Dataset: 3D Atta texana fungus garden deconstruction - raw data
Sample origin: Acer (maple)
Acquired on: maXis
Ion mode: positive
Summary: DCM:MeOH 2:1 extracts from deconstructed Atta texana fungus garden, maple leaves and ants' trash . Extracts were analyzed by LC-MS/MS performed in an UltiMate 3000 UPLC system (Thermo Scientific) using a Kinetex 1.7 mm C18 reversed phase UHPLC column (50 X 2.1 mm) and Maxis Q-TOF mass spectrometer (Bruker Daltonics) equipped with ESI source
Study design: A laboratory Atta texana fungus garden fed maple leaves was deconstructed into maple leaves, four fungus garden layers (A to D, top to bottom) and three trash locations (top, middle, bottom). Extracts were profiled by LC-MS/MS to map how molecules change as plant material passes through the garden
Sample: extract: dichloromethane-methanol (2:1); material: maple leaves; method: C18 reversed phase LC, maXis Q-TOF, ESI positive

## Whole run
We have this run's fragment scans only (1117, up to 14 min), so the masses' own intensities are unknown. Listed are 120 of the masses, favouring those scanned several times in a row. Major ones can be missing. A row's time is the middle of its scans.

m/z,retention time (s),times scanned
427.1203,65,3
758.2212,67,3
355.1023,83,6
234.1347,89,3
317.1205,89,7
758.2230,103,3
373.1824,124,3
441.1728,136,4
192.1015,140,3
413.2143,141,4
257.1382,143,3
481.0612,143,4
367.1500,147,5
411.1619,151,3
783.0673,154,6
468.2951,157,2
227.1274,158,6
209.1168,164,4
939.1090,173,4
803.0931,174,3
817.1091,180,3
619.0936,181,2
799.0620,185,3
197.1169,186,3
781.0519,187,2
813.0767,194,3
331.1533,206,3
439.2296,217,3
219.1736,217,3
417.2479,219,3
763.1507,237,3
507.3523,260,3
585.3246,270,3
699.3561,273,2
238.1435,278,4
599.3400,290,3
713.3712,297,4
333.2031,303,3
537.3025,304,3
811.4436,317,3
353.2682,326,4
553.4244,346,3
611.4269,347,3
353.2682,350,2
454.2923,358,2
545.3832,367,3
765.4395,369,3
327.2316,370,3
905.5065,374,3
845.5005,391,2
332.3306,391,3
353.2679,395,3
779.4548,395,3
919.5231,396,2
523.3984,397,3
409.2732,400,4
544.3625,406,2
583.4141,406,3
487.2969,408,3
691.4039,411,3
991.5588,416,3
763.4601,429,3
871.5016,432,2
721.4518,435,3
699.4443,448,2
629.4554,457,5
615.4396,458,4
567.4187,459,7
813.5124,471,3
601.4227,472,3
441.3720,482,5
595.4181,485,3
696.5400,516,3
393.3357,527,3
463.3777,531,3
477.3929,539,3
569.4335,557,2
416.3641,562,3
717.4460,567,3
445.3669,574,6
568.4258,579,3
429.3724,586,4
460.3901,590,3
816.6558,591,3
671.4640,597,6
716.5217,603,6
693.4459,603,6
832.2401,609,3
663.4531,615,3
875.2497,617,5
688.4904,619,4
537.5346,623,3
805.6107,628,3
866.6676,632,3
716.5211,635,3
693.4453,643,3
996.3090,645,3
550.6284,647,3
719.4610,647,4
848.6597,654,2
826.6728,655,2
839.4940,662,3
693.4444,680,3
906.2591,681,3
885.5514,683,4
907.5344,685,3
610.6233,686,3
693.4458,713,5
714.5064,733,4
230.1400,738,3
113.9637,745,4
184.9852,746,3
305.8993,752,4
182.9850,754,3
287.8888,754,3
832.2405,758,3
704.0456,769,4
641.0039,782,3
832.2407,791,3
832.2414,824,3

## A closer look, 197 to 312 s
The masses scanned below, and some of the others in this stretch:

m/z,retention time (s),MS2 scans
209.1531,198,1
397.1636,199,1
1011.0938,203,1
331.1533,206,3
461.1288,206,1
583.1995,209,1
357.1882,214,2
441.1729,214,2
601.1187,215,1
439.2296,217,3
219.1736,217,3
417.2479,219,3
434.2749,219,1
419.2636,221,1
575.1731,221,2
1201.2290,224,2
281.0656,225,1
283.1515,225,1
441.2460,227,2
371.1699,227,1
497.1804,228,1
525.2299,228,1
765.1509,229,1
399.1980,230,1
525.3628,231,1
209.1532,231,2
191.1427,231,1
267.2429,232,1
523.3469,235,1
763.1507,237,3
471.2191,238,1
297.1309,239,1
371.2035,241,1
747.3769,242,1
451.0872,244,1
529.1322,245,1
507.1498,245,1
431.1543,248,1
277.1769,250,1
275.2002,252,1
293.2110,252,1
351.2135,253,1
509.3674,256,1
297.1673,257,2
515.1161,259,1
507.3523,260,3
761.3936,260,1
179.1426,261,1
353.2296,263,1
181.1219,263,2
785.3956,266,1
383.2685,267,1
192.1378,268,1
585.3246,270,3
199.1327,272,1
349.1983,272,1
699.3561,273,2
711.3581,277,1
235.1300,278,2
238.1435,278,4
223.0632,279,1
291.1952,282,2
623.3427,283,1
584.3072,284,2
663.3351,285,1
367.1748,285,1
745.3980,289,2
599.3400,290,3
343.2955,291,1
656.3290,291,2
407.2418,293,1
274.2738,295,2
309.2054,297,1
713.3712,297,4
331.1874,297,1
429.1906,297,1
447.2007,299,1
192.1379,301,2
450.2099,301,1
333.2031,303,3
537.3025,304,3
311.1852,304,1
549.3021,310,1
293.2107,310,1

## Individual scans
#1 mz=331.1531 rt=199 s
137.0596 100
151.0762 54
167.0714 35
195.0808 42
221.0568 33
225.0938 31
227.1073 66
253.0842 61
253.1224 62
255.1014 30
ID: Best ion formula, uncertain: C19H23O5+. The call may need more than this one scan.

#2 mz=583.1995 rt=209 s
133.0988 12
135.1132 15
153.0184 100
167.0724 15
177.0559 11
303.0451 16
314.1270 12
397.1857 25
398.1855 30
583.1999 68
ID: Best ion formula, uncertain: C27H35O14+. This ion alone may not settle the call. Estimated probability 0.58.
Annotated peaks:
- m/z 153.0184 C7H5O4+
- m/z 397.1857 C20H29O8+ (loss of C7H6O6)
- m/z 583.1999 C27H35O14+ (precursor)

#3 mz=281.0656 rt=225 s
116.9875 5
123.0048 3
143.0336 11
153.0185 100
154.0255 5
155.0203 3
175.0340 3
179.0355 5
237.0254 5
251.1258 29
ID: Best ion formula, uncertain: C13H13O7+. Estimated probability 0.57.
Annotated peaks:
- m/z 143.0336 C6H7O4+ (loss of C7H6O3)
- m/z 153.0185 C7H5O4+ (loss of C6H8O3)

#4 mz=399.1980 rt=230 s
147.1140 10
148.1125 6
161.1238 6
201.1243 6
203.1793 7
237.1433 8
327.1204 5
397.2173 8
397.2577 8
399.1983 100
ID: Best ion formula, uncertain: C18H32NaO8+.

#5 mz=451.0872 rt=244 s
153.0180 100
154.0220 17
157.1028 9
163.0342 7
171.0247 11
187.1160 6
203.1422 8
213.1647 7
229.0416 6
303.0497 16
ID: Composition C20H19O12+; not identified further. Estimated probability 0.97.
Annotated peaks:
- m/z 153.0180 C7H5O4+
- m/z 303.0497 C15H11O7+ (loss of C5H8O5)

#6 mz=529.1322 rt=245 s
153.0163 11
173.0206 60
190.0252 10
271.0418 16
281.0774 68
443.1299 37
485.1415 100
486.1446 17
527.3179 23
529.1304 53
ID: C24H26NaO12+; most likely C24H26O12 as [M+Na]+. No structure assigned. Estimated probability 0.98.
Annotated peaks:
- m/z 153.0163 C5H6NaO4+
- m/z 173.0206 C8H6NaO3+
- m/z 190.0252 C10H6O4+•
- m/z 271.0418 C9H12NaO8+
- m/z 281.0774 C15H14NaO4+
- m/z 443.1299 C21H24NaO9+ (loss of C3H2O3)
- m/z 485.1415 C23H26NaO10+ (loss of CO2)
- m/z 529.1304 C24H26NaO12+ (precursor)

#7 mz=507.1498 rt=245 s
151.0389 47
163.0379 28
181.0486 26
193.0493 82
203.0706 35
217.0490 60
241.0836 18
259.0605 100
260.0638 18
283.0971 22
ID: Appears at about the same time as scan 6, and together they fit one molecule, C24H26O12, as [M+Na]+ there and [M+H]+ here. The ion is then C24H27O12+.
Annotated peaks:
- m/z 151.0389 C8H7O3+
- m/z 163.0379 C9H7O3+
- m/z 181.0486 C9H9O4+
- m/z 193.0493 C10H9O4+
- m/z 203.0706 C12H11O3+
- m/z 217.0490 C12H9O4+
- m/z 259.0605 C14H11O5+
- m/z 283.0971 C17H15O4+

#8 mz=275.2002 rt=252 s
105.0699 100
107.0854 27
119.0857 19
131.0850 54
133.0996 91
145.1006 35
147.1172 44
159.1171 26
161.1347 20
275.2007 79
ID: Composition C18H27O2+; not identified further. Estimated probability 1.00.
Annotated peaks:
- m/z 105.0699 C8H9+ (loss of C10H18O2)
- m/z 107.0854 C8H11+ (loss of C10H16O2)
- m/z 119.0857 C9H11+ (loss of C9H16O2)
- m/z 131.0850 C10H11+ (loss of C8H16O2)
- m/z 145.1006 C11H13+ (loss of C7H14O2)
- m/z 147.1172 C11H15+ (loss of C7H12O2)
- m/z 159.1171 C12H15+ (loss of C6H12O2)
- m/z 275.2007 C18H27O2+ (precursor)

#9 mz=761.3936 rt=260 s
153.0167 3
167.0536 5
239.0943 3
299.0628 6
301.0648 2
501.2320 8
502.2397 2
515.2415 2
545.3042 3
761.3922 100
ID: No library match. Formula: undetermined.

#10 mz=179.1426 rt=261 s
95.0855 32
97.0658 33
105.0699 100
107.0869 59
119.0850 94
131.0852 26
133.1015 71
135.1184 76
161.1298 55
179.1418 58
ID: C12H19O+; most likely C12H18O as [M+H]+. No structure assigned. Estimated probability 0.81.
Annotated peaks:
- m/z 95.0855 C7H11+ (loss of C5H8O)
- m/z 105.0699 C8H9+ (loss of C4H10O)
- m/z 119.0850 C9H11+ (loss of C3H8O)
- m/z 131.0852 C10H11+
- m/z 133.1015 C10H13+ (loss of C2H6O)
- m/z 179.1418 C12H19O+ (precursor)

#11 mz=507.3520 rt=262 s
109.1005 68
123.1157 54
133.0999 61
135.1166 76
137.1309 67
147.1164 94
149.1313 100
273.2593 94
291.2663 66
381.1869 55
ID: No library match. Formula: undetermined. Fragments with one fitting formula: 147.1164 C11H15+, 135.1166 C10H15+, 109.1005 C8H13+.

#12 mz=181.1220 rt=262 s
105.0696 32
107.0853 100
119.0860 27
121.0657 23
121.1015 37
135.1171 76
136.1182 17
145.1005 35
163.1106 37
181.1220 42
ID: Likely Dihydroactinidiolide, CC1(C)CCCC2(C)OC(=O)C=C12 (C11H16O2, [M+H]+). Estimated probability 0.79.
Chance of each structure for C11H16O2 [M+H]+:
- Dihydroactinidiolide, CC1(C)CCCC2(C)OC(=O)C=C12 (0.79)
- something else (0.21)
Annotated peaks:
- m/z 105.0696 C8H9+ (loss of C3H8O2)
- m/z 107.0853 C8H11+ (loss of C3H6O2)
- m/z 119.0860 C9H11+ (loss of C2H6O2)
- m/z 121.1015 C9H13+ (loss of C2H4O2)
- m/z 135.1171 C10H15+ (loss of CH2O2)
- m/z 145.1005 C11H13+ (loss of 2 H2O)
- m/z 163.1106 C11H15O+ (loss of H2O)
- m/z 181.1220 C11H17O2+ (precursor)

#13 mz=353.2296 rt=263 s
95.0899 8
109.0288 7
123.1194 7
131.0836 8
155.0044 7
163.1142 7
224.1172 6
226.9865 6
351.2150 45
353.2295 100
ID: C18H34NaO5+; most likely C18H34O5 as [M+Na]+. No structure assigned.

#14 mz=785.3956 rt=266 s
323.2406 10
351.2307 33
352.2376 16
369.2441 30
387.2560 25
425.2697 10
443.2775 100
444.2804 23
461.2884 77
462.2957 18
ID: C39H61O16+; most likely C39H60O16 as [M+H]+. No structure assigned. Estimated probability 0.82.
Annotated peaks:
- m/z 351.2307 C24H31O2+
- m/z 352.2376 C24H32O2+•
- m/z 425.2697 C27H37O4+
- m/z 443.2775 C27H39O5+
- m/z 461.2884 C27H41O6+
- m/z 462.2957 C27H42O6+•

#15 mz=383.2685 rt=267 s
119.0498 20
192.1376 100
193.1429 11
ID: Likely DEET, CCN(CC)C(=O)c1cccc(C)c1 (C12H17NO, [2M+H]+). This ion alone may not settle the call. Estimated probability 0.75.
Annotated peaks:
- m/z 119.0498 C8H7O+ (piece *C(=O)c1cccc(C)c1)
- m/z 192.1376 C12H18NO+ (loss of C12H17NO)

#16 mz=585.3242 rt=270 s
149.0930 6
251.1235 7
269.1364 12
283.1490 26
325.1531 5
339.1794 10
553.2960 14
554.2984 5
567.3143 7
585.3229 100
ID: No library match. Formula: undetermined. Precursor loses H2O to 567.3143, CH4O to 553.2960.

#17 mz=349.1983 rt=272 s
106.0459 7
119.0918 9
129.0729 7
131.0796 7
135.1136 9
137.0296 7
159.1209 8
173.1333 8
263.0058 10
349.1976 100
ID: Best ion formula, uncertain: C18H30NaO5+. This scan alone may not settle the call.

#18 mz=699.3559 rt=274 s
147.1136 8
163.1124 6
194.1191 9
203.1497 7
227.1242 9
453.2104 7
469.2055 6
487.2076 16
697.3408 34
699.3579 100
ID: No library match. Formula: undetermined.

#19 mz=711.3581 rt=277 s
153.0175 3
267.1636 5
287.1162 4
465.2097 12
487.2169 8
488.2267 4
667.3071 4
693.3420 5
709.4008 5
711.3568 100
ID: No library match. Formula: undetermined.

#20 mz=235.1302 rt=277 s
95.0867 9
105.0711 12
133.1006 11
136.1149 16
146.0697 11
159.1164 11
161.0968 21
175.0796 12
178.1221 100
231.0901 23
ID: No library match. Formula: undetermined.

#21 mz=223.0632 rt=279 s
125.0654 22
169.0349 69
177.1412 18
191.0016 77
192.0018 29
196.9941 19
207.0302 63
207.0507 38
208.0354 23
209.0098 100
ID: Likely metal adduct ion. Estimated probability 0.67.

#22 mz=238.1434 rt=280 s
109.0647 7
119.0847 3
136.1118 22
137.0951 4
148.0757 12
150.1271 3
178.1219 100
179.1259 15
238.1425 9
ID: C13H20NO3+; most likely C13H19NO3 as [M+H]+. No structure assigned. Estimated probability 0.86.
Annotated peaks:
- m/z 109.0647 C7H9O+ (loss of C6H11NO2)
- m/z 136.1118 C9H14N+ (loss of C4H6O3)
- m/z 148.0757 C9H10NO+ (loss of C4H10O2)
- m/z 178.1219 C11H16NO+ (loss of C2H4O2)
- m/z 238.1425 C13H20NO3+ (precursor)

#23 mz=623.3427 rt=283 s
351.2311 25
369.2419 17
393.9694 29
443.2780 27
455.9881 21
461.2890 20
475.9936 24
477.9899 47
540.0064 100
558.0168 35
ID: Best ion formula, uncertain: C33H51O11+.

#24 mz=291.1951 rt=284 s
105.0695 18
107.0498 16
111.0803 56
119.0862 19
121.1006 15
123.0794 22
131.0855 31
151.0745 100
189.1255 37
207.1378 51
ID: Composition C18H27O3+; not identified further. Estimated probability 0.97.
Annotated peaks:
- m/z 105.0695 C8H9+ (loss of C10H18O3)
- m/z 107.0498 C7H7O+ (loss of C11H20O2)
- m/z 111.0803 C7H11O+ (loss of C11H16O2)
- m/z 119.0862 C9H11+ (loss of C9H16O3)
- m/z 121.1006 C9H13+ (loss of C9H14O3)
- m/z 123.0794 C8H11O+ (loss of C10H16O2)
- m/z 131.0855 C10H11+ (loss of C8H16O3)
- m/z 151.0745 C9H11O2+ (loss of C9H16O)
- m/z 207.1378 C13H19O2+ (loss of C5H8O)

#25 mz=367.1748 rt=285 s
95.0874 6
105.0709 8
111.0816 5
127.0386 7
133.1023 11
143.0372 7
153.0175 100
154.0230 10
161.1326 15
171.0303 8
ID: C19H27O7+; most likely C19H26O7 as [M+H]+. No structure assigned. Estimated probability 0.82.
Annotated peaks:
- m/z 127.0386 C6H7O3+
- m/z 153.0175 C7H5O4+
- m/z 161.1326 C12H17+

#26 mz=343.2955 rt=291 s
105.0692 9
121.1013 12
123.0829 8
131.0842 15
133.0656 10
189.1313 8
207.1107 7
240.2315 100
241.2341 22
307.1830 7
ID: Composition C19H39N2O3+; not identified further. Estimated probability 0.92.
Annotated peaks:
- m/z 105.0692 C8H9+
- m/z 121.1013 C9H13+
- m/z 133.0656 C9H9O+
- m/z 240.2315 C15H30NO+ (loss of C4H9NO2)

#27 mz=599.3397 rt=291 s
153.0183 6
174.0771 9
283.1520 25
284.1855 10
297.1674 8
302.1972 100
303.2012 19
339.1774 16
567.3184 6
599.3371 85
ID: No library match. Formula: undetermined.

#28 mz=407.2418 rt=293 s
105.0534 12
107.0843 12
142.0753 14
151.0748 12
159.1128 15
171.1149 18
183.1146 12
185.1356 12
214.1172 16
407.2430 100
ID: Best ion formula, uncertain: C23H35O6+. This scan alone may not settle the call.

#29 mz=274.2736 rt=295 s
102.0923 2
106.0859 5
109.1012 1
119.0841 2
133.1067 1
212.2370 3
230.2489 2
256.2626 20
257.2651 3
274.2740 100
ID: C16H36NO2+; most likely C16H35NO2 as [M+H]+. No structure assigned. This scan alone may not settle the call. Estimated probability 0.78.
Chance of each structure:
- Palmitic acid, CCCCCCCCCCCCCCCC(=O)O as [M+NH4]+ (0.07)
- Lauryldiethanolamine, CCCCCCCCCCCCN(CCO)CCO as [M+H]+ (0.05)
- something else (0.88)
Annotated peaks:
- m/z 106.0859 C4H12NO2+ (loss of C12H24)
- m/z 109.1012 C8H13+
- m/z 212.2370 C14H30N+ (loss of C2H6O2)
- m/z 256.2626 C16H34NO+ (loss of H2O)
- m/z 274.2740 C16H36NO2+ (precursor)

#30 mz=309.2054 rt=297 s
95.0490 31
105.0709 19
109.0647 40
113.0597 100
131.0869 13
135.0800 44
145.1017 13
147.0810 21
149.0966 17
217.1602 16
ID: Best ion formula, uncertain: C18H29O4+. This ion alone may not settle the call. Estimated probability 0.89.
Annotated peaks:
- m/z 95.0490 C6H7O+
- m/z 109.0647 C7H9O+
- m/z 113.0597 C6H9O2+ (loss of C12H20O2)
- m/z 135.0800 C9H11O+ (loss of C9H18O3)
- m/z 145.1017 C11H13+ (loss of C7H16O4)
- m/z 147.0810 C10H11O+ (loss of C8H18O3)
- m/z 149.0966 C10H13O+ (loss of C8H16O3)

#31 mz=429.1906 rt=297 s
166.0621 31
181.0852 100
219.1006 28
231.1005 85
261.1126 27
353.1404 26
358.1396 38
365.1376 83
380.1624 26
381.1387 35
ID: Composition C24H29O7+; not identified further. Estimated probability 0.98.
Annotated peaks:
- m/z 166.0621 C9H10O3+•
- m/z 181.0852 C10H13O3+
- m/z 219.1006 C13H15O3+
- m/z 231.1005 C14H15O3+ (loss of C10H14O4)
- m/z 261.1126 C15H17O4+ (loss of C9H12O3)
- m/z 358.1396 C20H22O6+•
- m/z 365.1376 C22H21O5+
- m/z 380.1624 C23H24O5+•

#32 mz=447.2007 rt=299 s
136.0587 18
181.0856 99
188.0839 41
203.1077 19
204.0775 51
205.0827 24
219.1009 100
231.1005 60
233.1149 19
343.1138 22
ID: Best ion formula, uncertain: C24H31O8+. This ion alone may not settle the call. Estimated probability 0.85.
Annotated peaks:
- m/z 181.0856 C10H13O3+
- m/z 188.0839 C12H12O2+•
- m/z 204.0775 C12H12O3+•
- m/z 219.1009 C13H15O3+
- m/z 231.1005 C14H15O3+

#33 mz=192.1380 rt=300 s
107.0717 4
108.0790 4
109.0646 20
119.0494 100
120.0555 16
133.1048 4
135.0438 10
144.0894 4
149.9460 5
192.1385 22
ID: Composition C12H18NO+; not identified further. This scan alone may not settle the call. Estimated probability 0.98.
Annotated peaks:
- m/z 109.0646 C7H9O+ (loss of C5H9N)
- m/z 119.0494 C8H7O+ (loss of C4H11N)
- m/z 192.1385 C12H18NO+ (precursor)

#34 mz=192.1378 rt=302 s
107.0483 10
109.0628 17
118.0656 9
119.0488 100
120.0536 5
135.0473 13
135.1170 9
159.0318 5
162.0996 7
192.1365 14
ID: Composition C12H18NO+; not identified further. Estimated probability 0.98. Likely class: Benzene and substituted derivatives. This scan alone may not settle the call.
Annotated peaks:
- m/z 107.0483 C7H7O+ (loss of C5H11N)
- m/z 118.0656 C8H8N+ (loss of C4H10O)
- m/z 119.0488 C8H7O+ (loss of C4H11N)
- m/z 135.1170 C10H15+ (loss of C2H3NO)
- m/z 192.1365 C12H18NO+ (precursor)

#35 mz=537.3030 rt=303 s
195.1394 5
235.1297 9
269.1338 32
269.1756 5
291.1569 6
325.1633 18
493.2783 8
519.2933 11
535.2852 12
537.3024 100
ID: Best ion formula, uncertain: C27H46NaO9+. This scan alone may not settle the call. Estimated probability 0.70.
Annotated peaks:
- m/z 235.1297 C12H20NaO3+
- m/z 269.1756 C15H25O4+
- m/z 291.1569 C15H24NaO4+
- m/z 519.2933 C27H44NaO8+ (loss of H2O)
- m/z 537.3024 C27H46NaO9+ (precursor)

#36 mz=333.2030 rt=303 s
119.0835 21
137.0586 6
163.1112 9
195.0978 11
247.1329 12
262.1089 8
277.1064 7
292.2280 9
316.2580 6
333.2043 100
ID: Best ion formula, uncertain: C18H30NaO4+.

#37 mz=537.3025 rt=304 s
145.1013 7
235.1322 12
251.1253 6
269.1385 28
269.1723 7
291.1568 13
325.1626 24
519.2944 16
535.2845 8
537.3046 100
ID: Best ion formula, uncertain: C27H46NaO9+. Estimated probability 0.71.
Annotated peaks:
- m/z 145.1013 C11H13+
- m/z 235.1322 C14H19O3+
- m/z 251.1253 C12H20NaO4+
- m/z 269.1385 C14H21O5+
- m/z 269.1723 C13H26NaO4+
- m/z 291.1568 C15H24NaO4+
- m/z 519.2944 C27H44NaO8+ (loss of H2O)
- m/z 537.3046 C27H46NaO9+ (precursor)

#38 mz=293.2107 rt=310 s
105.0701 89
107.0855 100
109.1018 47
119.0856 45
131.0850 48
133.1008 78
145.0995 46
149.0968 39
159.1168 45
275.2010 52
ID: Composition C18H29O3+; not identified further. Estimated probability 1.00.
Annotated peaks:
- m/z 105.0701 C8H9+ (loss of C10H20O3)
- m/z 107.0855 C8H11+ (loss of C10H18O3)
- m/z 109.1018 C8H13+ (loss of C10H16O3)
- m/z 119.0856 C9H11+ (loss of C9H18O3)
- m/z 131.0850 C10H11+ (loss of C8H18O3)
- m/z 133.1008 C10H13+ (loss of C8H16O3)
- m/z 149.0968 C10H13O+ (loss of C8H16O2)
- m/z 159.1168 C12H15+ (loss of C6H14O3)
- m/z 275.2010 C18H27O2+ (loss of H2O)

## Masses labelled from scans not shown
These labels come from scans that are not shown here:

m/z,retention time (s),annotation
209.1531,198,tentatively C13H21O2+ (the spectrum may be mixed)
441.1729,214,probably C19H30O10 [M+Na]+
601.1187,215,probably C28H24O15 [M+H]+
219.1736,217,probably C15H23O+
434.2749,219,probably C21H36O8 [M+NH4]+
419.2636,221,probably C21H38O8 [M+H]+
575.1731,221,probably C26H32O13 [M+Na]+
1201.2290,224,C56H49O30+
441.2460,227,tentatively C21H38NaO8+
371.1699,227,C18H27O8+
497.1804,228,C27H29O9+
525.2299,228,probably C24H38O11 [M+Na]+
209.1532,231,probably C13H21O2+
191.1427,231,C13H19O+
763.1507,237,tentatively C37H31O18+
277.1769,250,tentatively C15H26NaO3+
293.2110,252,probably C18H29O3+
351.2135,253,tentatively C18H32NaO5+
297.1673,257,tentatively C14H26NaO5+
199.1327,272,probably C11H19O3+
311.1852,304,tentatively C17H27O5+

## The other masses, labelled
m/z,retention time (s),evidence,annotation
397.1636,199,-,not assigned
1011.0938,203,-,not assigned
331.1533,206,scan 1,tentatively C19H23O5+
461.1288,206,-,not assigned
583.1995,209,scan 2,tentatively C27H35O14+
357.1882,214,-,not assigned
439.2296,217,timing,probably [M+Na]+ of the molecule that gives 434.2749 (C21H36O8)
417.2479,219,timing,probably [M+H]+ of the molecule that gives 434.2749 (C21H36O8)
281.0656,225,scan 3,tentatively C13H13O7+
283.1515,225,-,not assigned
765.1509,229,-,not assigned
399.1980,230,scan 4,tentatively C18H32NaO8+
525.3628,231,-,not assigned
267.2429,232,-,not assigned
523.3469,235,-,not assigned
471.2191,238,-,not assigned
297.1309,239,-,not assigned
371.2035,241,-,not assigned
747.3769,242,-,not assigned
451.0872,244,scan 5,C20H19O12+
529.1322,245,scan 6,probably C24H26O12 [M+Na]+
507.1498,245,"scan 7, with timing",probably [M+H]+ of the molecule that gives 529.1322 (C24H26O12)
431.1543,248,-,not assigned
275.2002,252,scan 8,C18H27O2+
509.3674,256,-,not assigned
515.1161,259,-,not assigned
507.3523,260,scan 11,not assigned
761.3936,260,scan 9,not assigned
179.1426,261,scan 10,probably C12H18O [M+H]+
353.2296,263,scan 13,probably C18H34O5 [M+Na]+
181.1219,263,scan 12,"likely Dihydroactinidiolide, C11H16O2 [M+H]+"
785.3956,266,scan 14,probably C39H60O16 [M+H]+
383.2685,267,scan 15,"likely DEET, C12H17NO [2M+H]+"
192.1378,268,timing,probably [M+H]+ of the molecule that gives 383.2685 (likely DEET)
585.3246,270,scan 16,not assigned
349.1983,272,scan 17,tentatively C18H30NaO5+
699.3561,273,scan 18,not assigned
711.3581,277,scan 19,not assigned
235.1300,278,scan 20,not assigned
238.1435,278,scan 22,probably C13H19NO3 [M+H]+
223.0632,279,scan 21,probably a metal adduct ion
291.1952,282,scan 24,C18H27O3+
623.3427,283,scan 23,tentatively C33H51O11+
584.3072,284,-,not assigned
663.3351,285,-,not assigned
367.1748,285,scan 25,probably C19H26O7 [M+H]+
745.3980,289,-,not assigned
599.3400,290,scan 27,not assigned
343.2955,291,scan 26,C19H39N2O3+
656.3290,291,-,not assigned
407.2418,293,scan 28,tentatively C23H35O6+
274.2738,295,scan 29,probably C16H35NO2 [M+H]+
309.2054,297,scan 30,tentatively C18H29O4+
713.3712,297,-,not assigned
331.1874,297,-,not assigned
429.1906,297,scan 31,C24H29O7+
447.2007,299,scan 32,tentatively C24H31O8+
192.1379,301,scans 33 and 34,probably C12H18NO+
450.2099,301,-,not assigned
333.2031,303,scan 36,tentatively C18H30NaO4+
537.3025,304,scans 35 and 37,tentatively C27H46NaO9+
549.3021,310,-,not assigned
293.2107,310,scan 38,C18H29O3+

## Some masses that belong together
- At 219 s, 3 masses probably come from one molecule, C21H36O8: 434.2749 [M+NH4]+, 417.2479 [M+H]+ and 439.2296 [M+Na]+.
- At 245 s, 2 masses probably come from one molecule, C24H26O12: 529.1322 [M+Na]+ and 507.1498 [M+H]+.
- At 267 s, 2 masses probably come from one molecule, likely DEET (C12H17NO): 383.2685 [2M+H]+ and 192.1378 [M+H]+.